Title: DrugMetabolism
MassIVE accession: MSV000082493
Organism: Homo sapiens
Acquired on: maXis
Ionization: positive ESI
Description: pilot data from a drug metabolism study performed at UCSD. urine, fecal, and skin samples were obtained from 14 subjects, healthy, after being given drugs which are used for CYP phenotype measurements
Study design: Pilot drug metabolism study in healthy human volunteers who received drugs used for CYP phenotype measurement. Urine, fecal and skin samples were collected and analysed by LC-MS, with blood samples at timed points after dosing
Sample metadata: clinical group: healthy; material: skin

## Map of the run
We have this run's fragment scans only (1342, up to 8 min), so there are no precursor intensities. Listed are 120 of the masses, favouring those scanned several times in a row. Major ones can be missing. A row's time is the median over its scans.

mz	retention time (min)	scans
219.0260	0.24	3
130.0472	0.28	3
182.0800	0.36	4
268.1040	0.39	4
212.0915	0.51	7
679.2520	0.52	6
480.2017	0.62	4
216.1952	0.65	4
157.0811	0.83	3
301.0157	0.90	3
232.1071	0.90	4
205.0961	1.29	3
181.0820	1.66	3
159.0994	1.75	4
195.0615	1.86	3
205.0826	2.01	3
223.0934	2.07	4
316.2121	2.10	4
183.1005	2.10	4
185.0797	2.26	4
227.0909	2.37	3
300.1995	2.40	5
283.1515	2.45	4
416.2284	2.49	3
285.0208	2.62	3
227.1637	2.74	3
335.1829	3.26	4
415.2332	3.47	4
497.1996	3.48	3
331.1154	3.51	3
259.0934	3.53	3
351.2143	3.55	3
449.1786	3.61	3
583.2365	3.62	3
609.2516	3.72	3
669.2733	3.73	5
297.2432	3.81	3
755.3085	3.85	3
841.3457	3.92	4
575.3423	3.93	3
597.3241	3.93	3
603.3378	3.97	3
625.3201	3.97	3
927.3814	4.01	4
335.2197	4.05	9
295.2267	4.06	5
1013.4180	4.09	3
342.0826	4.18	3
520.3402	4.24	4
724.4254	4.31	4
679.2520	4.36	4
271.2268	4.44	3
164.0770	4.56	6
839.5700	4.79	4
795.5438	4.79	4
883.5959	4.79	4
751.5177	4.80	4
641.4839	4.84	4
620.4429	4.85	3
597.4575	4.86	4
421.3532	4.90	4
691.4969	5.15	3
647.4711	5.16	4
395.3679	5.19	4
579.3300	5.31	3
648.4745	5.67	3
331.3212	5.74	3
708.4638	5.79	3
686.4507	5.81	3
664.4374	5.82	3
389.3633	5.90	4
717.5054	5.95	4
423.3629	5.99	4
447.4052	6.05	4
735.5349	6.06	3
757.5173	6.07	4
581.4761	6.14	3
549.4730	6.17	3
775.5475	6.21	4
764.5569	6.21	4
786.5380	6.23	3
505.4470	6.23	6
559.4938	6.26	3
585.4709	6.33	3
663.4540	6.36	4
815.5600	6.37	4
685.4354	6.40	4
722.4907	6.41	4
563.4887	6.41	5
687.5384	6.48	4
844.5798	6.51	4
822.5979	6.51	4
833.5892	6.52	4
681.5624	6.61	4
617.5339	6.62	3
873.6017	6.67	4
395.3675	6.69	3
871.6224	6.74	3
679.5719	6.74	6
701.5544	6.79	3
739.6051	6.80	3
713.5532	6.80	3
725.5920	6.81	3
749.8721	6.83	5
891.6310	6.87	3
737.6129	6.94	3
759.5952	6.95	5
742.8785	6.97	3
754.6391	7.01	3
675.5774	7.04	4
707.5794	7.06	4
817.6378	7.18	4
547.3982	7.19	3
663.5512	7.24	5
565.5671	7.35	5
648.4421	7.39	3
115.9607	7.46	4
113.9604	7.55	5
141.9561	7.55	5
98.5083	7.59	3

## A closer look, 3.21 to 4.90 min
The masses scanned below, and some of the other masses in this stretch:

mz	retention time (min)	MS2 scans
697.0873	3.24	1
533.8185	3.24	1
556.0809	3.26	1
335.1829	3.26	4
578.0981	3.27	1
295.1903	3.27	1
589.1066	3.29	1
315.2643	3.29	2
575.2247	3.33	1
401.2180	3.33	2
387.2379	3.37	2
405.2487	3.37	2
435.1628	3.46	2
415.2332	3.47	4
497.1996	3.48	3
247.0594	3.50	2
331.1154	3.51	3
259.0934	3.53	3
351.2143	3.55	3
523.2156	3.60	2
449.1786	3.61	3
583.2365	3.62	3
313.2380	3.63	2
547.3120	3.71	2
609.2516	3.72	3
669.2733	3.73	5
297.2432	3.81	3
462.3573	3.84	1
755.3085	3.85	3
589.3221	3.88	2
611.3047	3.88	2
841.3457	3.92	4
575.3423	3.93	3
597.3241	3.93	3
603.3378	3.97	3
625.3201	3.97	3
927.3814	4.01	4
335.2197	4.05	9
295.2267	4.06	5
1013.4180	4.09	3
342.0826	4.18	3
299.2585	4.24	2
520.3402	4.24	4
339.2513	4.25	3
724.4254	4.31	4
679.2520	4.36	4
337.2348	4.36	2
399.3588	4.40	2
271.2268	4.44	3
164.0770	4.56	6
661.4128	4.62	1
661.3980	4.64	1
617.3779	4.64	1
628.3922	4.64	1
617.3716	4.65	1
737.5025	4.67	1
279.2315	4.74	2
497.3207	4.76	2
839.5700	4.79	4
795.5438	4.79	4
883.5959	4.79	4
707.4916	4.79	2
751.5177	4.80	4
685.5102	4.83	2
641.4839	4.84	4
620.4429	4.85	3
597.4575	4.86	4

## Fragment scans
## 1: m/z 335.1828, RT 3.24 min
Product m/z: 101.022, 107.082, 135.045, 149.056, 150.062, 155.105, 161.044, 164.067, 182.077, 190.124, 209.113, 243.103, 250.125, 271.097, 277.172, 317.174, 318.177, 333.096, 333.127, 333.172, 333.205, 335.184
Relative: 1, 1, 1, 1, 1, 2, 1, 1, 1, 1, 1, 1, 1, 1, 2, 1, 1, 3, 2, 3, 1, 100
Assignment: Best ion formula, uncertain: C17H28NaO5+. Another ion of the same compound would help confirm this.

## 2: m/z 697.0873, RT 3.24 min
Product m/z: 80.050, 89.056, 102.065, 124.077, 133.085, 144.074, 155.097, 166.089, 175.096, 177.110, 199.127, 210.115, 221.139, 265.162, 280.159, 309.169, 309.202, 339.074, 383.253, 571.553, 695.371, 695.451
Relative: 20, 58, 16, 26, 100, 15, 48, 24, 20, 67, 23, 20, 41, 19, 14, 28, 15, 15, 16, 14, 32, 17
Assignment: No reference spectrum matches. Formula: undetermined. Low-mass fragments fit 124.077 C7H10NO+, 80.050 C5H6N+.

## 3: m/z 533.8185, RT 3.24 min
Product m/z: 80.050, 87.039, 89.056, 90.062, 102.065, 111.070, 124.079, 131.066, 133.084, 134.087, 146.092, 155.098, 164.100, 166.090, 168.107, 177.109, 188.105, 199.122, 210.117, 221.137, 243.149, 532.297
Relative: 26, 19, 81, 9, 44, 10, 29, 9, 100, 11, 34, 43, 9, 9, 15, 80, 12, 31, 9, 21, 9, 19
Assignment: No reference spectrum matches. Formula: undetermined. Low-mass fragments fit 80.050 C5H6N+.

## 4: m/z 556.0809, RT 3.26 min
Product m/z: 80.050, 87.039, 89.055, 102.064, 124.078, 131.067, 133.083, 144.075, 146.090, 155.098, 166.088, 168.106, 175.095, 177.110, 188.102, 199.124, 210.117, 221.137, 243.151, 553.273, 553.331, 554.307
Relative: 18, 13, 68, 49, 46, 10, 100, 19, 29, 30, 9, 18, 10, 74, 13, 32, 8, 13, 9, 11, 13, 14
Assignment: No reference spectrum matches. Formula: undetermined. Low-mass fragments fit 146.090 C5H12N3O2+, 80.050 C5H6N+.

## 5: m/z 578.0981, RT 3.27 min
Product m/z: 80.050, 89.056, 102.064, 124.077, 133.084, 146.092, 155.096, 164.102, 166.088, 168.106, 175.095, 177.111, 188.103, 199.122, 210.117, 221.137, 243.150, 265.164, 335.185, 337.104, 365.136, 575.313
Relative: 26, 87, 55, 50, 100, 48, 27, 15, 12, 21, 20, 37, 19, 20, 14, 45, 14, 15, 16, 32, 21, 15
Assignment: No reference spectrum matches. Formula: undetermined. Low-mass fragments fit 102.064 C3H8N3O+, 80.050 C5H6N+.

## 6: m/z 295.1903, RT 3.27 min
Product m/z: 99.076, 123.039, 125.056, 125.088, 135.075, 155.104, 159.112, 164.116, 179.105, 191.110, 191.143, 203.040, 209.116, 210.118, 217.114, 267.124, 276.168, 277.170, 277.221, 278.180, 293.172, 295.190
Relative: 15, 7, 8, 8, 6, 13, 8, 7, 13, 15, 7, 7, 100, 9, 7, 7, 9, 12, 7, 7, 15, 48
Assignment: Best ion formula, uncertain: C17H27O4+. Estimated probability 0.59.
Peak assignments:
  m/z 295.190 C17H27O4+ precursor
  m/z 209.116 C12H17O3+ loss of C5H10O
  m/z 191.143 C13H19O+
  m/z 179.105 C11H15O2+

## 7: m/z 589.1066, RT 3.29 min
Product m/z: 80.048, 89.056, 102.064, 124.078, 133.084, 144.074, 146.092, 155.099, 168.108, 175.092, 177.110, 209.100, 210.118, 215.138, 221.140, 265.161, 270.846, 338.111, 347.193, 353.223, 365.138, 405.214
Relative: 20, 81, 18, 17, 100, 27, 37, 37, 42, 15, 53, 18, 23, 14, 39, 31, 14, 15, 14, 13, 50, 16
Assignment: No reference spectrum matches. Formula: undetermined. Low-mass fragments fit 144.074 C5H10N3O2+, 102.064 C3H8N3O+.

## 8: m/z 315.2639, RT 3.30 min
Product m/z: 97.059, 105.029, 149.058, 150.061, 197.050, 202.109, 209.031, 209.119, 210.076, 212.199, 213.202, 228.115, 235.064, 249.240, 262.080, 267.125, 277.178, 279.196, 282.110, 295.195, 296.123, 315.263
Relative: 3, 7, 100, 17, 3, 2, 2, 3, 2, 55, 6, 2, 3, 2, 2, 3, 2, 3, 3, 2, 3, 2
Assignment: Composition C17H35N2O3+; not identified further. A better scan would help confirm this. Estimated probability 0.97.
Chance of each structure for C17H34N2O3 [M+H]+:
  2-[3-(decanoylamino)propyl-dimethylazaniumyl]acetate, CCCCCCCCCC(=O)NCCC[N+](C)(C)CC(=O)[O-] 48%
  none of these 52%
Peak assignments:
  m/z 315.263 C17H35N2O3+ precursor
  m/z 212.199 C13H26NO+
  m/z 149.058 C9H9O2+
  m/z 105.029 C2H5N2O3+

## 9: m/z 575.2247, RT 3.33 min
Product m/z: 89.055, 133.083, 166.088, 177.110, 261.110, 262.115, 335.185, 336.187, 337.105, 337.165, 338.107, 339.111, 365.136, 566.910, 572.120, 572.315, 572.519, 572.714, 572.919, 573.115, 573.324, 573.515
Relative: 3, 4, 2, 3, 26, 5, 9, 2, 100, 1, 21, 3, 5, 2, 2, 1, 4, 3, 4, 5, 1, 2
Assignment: Best ion formula, uncertain: C31H36NaO9+. Estimated probability 0.60.
Peak assignments:
  m/z 335.185 C19H27O5+

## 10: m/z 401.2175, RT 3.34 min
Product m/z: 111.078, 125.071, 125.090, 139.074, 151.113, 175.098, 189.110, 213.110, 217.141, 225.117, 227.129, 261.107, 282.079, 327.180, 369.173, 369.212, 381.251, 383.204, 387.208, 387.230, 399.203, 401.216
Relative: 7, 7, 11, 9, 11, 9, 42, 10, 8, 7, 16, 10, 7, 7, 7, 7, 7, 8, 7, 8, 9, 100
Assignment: Best ion formula, uncertain: C20H33O8+. Another ion of the same compound would help confirm this.

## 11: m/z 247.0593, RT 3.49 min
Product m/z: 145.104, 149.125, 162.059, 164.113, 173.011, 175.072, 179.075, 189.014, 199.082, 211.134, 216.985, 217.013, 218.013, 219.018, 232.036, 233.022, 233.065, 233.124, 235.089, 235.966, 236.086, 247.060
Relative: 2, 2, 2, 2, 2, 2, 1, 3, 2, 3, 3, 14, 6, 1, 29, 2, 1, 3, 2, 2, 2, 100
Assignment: [M+H]+ of C13H10O5; best candidate, uncertain: Isopimpinellin, COc1c2ccoc2c(OC)c2oc(=O)ccc12. Estimated probability 0.58.
Chance of each structure for C13H10O5 [M+H]+:
  Isopimpinellin, COc1c2ccoc2c(OC)c2oc(=O)ccc12 58%
  4,9-dimethoxyfuro[3,2-g]chromen-5-one, COc1c2occc2c(OC)c2c(=O)ccoc12 12%
  5,6-dimethoxyfuro[2,3-h]chromen-2-one, COc1c(OC)c2occc2c2oc(=O)ccc12 9%
  4,7-dimethoxyfuro[3,2-g]chromen-5-one, COc1cc(=O)c2c(OC)c3ccoc3cc2o1 4%
  none of these 17%

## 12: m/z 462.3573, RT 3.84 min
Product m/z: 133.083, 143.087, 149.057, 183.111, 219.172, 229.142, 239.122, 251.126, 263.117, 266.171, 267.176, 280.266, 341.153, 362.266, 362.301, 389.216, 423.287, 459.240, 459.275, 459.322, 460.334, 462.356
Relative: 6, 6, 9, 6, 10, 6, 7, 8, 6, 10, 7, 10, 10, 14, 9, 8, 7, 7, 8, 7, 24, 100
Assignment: Best ion formula, uncertain: C28H48NO4+. Another ion of the same compound would help confirm this.

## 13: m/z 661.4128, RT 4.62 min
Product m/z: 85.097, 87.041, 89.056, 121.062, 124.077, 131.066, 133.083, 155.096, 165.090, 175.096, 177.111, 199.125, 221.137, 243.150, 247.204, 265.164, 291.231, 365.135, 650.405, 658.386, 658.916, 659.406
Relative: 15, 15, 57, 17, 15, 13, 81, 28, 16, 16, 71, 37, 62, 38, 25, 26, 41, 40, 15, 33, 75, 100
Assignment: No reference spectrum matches. Formula: undetermined. Low-mass fragments fit 124.077 C7H10NO+.

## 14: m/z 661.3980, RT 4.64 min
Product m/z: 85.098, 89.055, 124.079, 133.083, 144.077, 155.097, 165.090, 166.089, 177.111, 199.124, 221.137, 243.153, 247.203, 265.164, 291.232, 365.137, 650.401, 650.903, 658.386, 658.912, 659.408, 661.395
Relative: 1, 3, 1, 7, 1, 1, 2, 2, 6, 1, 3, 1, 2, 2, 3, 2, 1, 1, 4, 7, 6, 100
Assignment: Best ion formula, uncertain: C30H61O15+.

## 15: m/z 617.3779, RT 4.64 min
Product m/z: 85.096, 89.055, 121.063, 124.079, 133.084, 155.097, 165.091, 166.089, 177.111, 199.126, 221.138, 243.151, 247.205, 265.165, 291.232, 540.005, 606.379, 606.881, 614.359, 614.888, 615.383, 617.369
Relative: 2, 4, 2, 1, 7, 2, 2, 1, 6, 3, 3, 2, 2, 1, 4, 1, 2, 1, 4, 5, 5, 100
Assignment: Best ion formula, uncertain: C28H57O14+. A better scan would help confirm this.

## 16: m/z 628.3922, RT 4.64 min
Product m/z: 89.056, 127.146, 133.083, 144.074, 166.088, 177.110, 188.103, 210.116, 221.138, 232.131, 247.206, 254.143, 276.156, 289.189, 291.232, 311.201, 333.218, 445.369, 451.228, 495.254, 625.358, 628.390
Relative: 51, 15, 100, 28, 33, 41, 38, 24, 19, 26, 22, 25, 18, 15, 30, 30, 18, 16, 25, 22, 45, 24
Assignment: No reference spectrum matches. Formula: undetermined. Low-mass fragments fit 144.074 C5H10N3O2+, 127.146 C9H19+.

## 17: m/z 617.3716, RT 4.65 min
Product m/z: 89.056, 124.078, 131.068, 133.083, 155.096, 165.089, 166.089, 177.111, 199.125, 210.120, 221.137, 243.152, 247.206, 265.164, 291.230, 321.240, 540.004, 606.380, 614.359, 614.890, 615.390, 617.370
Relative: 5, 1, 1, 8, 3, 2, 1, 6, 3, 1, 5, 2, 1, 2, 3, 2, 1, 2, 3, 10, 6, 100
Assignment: Best ion formula, uncertain: C28H57O14+. A better scan would help confirm this.

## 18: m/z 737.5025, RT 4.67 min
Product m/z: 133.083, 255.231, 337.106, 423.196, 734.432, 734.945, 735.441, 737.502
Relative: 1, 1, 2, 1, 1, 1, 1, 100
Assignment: Best ion formula, uncertain: C36H74NaO13+. A better scan would help confirm this.

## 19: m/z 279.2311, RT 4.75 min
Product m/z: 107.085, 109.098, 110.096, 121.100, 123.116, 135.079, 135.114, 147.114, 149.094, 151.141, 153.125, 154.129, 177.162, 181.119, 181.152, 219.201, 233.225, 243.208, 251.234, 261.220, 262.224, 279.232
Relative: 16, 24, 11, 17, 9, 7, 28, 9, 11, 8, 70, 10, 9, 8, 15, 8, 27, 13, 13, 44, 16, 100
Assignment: Tentatively the lipid FA 18:2;O (C18H32O3, [M+H-H2O]+). Estimated probability 0.52.
Peak assignments:
  m/z 261.220 C18H29O+ loss of H2O
  m/z 251.234 C17H31O+ loss of CO
  m/z 243.208 C18H27+ loss of 2 H2O
  m/z 233.225 C17H29+ loss of CH2O2
  m/z 177.162 C13H21+
  m/z 153.125 C10H17O+
  m/z 135.079 C9H11O+
  m/z 123.116 C9H15+
  m/z 121.100 C9H13+
  m/z 107.085 C8H11+

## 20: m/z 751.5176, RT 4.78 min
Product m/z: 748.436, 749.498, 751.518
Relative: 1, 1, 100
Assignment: Composition C37H76NaO13+; not identified further. Another ion of the same compound would help confirm this.

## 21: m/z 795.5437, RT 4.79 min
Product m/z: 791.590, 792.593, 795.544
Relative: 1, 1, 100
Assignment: Best ion formula, uncertain: C39H80NaO14+. Another ion of the same compound would help confirm this.

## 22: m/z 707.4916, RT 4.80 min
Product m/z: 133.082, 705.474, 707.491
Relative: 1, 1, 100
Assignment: Best ion formula, uncertain: C35H72NaO12+. Another ion of the same compound would help confirm this.

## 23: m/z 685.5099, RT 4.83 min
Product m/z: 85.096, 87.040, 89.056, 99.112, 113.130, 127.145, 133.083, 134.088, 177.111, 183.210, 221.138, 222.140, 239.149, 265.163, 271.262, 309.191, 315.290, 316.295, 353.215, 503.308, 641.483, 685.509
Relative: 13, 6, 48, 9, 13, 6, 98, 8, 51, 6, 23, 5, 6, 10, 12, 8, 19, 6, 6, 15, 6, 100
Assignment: Composition C35H73O12+; not identified further.

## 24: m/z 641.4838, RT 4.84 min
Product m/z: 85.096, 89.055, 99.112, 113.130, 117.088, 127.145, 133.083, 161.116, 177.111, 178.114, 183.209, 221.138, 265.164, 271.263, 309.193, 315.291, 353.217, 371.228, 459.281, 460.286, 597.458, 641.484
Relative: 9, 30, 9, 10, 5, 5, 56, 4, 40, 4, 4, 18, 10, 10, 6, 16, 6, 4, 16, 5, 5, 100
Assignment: Composition C33H69O11+; not identified further. Estimated probability 0.98.
Peak assignments:
  m/z 641.484 C33H69O11+ precursor
  m/z 597.458 C31H65O10+ loss of C2H4O
  m/z 459.281 C20H43O11+
  m/z 371.228 C16H35O9+
  m/z 353.217 C16H33O8+
  m/z 315.291 C19H39O3+
  m/z 309.193 C14H29O7+
  m/z 271.263 C17H35O2+
  m/z 265.164 C12H25O6+
  m/z 221.138 C10H21O5+
  m/z 183.209 C13H27+
  m/z 177.111 C8H17O4+
  m/z 161.116 C8H17O3+

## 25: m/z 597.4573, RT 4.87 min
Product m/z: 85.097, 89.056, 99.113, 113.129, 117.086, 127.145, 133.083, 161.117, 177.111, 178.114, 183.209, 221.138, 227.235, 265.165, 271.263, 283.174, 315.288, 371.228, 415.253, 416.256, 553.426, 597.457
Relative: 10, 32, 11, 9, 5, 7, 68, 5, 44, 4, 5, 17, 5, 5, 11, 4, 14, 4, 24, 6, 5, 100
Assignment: C31H65O10+; most likely C31H64O10 as [M+H]+. No structure assigned.

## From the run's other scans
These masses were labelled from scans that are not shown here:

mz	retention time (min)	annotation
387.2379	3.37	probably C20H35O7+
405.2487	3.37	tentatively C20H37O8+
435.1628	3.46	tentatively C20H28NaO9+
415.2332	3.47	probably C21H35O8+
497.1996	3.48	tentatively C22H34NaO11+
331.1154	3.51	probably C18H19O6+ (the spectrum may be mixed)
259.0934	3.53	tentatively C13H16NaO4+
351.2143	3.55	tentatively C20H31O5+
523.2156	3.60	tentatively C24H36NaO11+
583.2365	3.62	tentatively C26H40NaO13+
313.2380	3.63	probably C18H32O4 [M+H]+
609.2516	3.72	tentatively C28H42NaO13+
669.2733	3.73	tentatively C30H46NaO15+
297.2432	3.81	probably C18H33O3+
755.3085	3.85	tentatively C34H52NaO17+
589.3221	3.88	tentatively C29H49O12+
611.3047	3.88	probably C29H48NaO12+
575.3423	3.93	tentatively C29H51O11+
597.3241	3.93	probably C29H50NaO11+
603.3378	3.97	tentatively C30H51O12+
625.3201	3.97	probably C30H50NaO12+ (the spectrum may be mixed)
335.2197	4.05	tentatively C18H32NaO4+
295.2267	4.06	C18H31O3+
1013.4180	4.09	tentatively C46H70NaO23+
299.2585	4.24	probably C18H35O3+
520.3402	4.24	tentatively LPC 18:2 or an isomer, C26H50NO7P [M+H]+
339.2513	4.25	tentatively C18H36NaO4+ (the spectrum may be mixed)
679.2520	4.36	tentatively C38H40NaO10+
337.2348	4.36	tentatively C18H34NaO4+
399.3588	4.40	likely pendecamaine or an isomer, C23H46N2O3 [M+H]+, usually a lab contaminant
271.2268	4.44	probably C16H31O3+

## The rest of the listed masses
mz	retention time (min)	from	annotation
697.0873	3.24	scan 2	unassigned
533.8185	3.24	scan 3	unassigned
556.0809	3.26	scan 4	unassigned
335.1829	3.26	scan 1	tentatively C17H28NaO5+
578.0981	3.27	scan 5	unassigned
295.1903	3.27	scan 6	tentatively C17H27O4+
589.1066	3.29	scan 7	unassigned
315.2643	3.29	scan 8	probably C17H35N2O3+
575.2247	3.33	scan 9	tentatively C31H36NaO9+
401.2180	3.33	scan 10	tentatively C20H33O8+
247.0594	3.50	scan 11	tentatively Isopimpinellin, C13H10O5 [M+H]+
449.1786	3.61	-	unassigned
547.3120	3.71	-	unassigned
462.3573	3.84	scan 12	tentatively C28H48NO4+
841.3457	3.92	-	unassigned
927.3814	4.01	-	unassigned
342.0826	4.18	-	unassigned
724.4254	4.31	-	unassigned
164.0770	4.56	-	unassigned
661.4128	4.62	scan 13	unassigned
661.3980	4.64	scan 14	tentatively C30H61O15+, in a PEG-type series, so probably a contaminant
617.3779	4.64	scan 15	tentatively C28H57O14+, in a PEG-type series, so probably a contaminant
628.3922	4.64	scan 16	unassigned
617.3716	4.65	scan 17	tentatively C28H57O14+, in a PEG-type series, so probably a contaminant
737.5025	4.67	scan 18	tentatively C36H74NaO13+
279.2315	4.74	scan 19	tentatively FA 18:2;O, C18H32O3 [M+H-H2O]+
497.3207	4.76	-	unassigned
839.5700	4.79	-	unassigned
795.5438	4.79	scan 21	tentatively C39H80NaO14+
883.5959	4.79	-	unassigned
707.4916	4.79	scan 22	tentatively C35H72NaO12+
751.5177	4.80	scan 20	probably C37H76NaO13+
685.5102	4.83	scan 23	probably C35H73O12+
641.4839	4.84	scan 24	C33H69O11+
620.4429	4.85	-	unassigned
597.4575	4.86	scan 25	probably C31H64O10 [M+H]+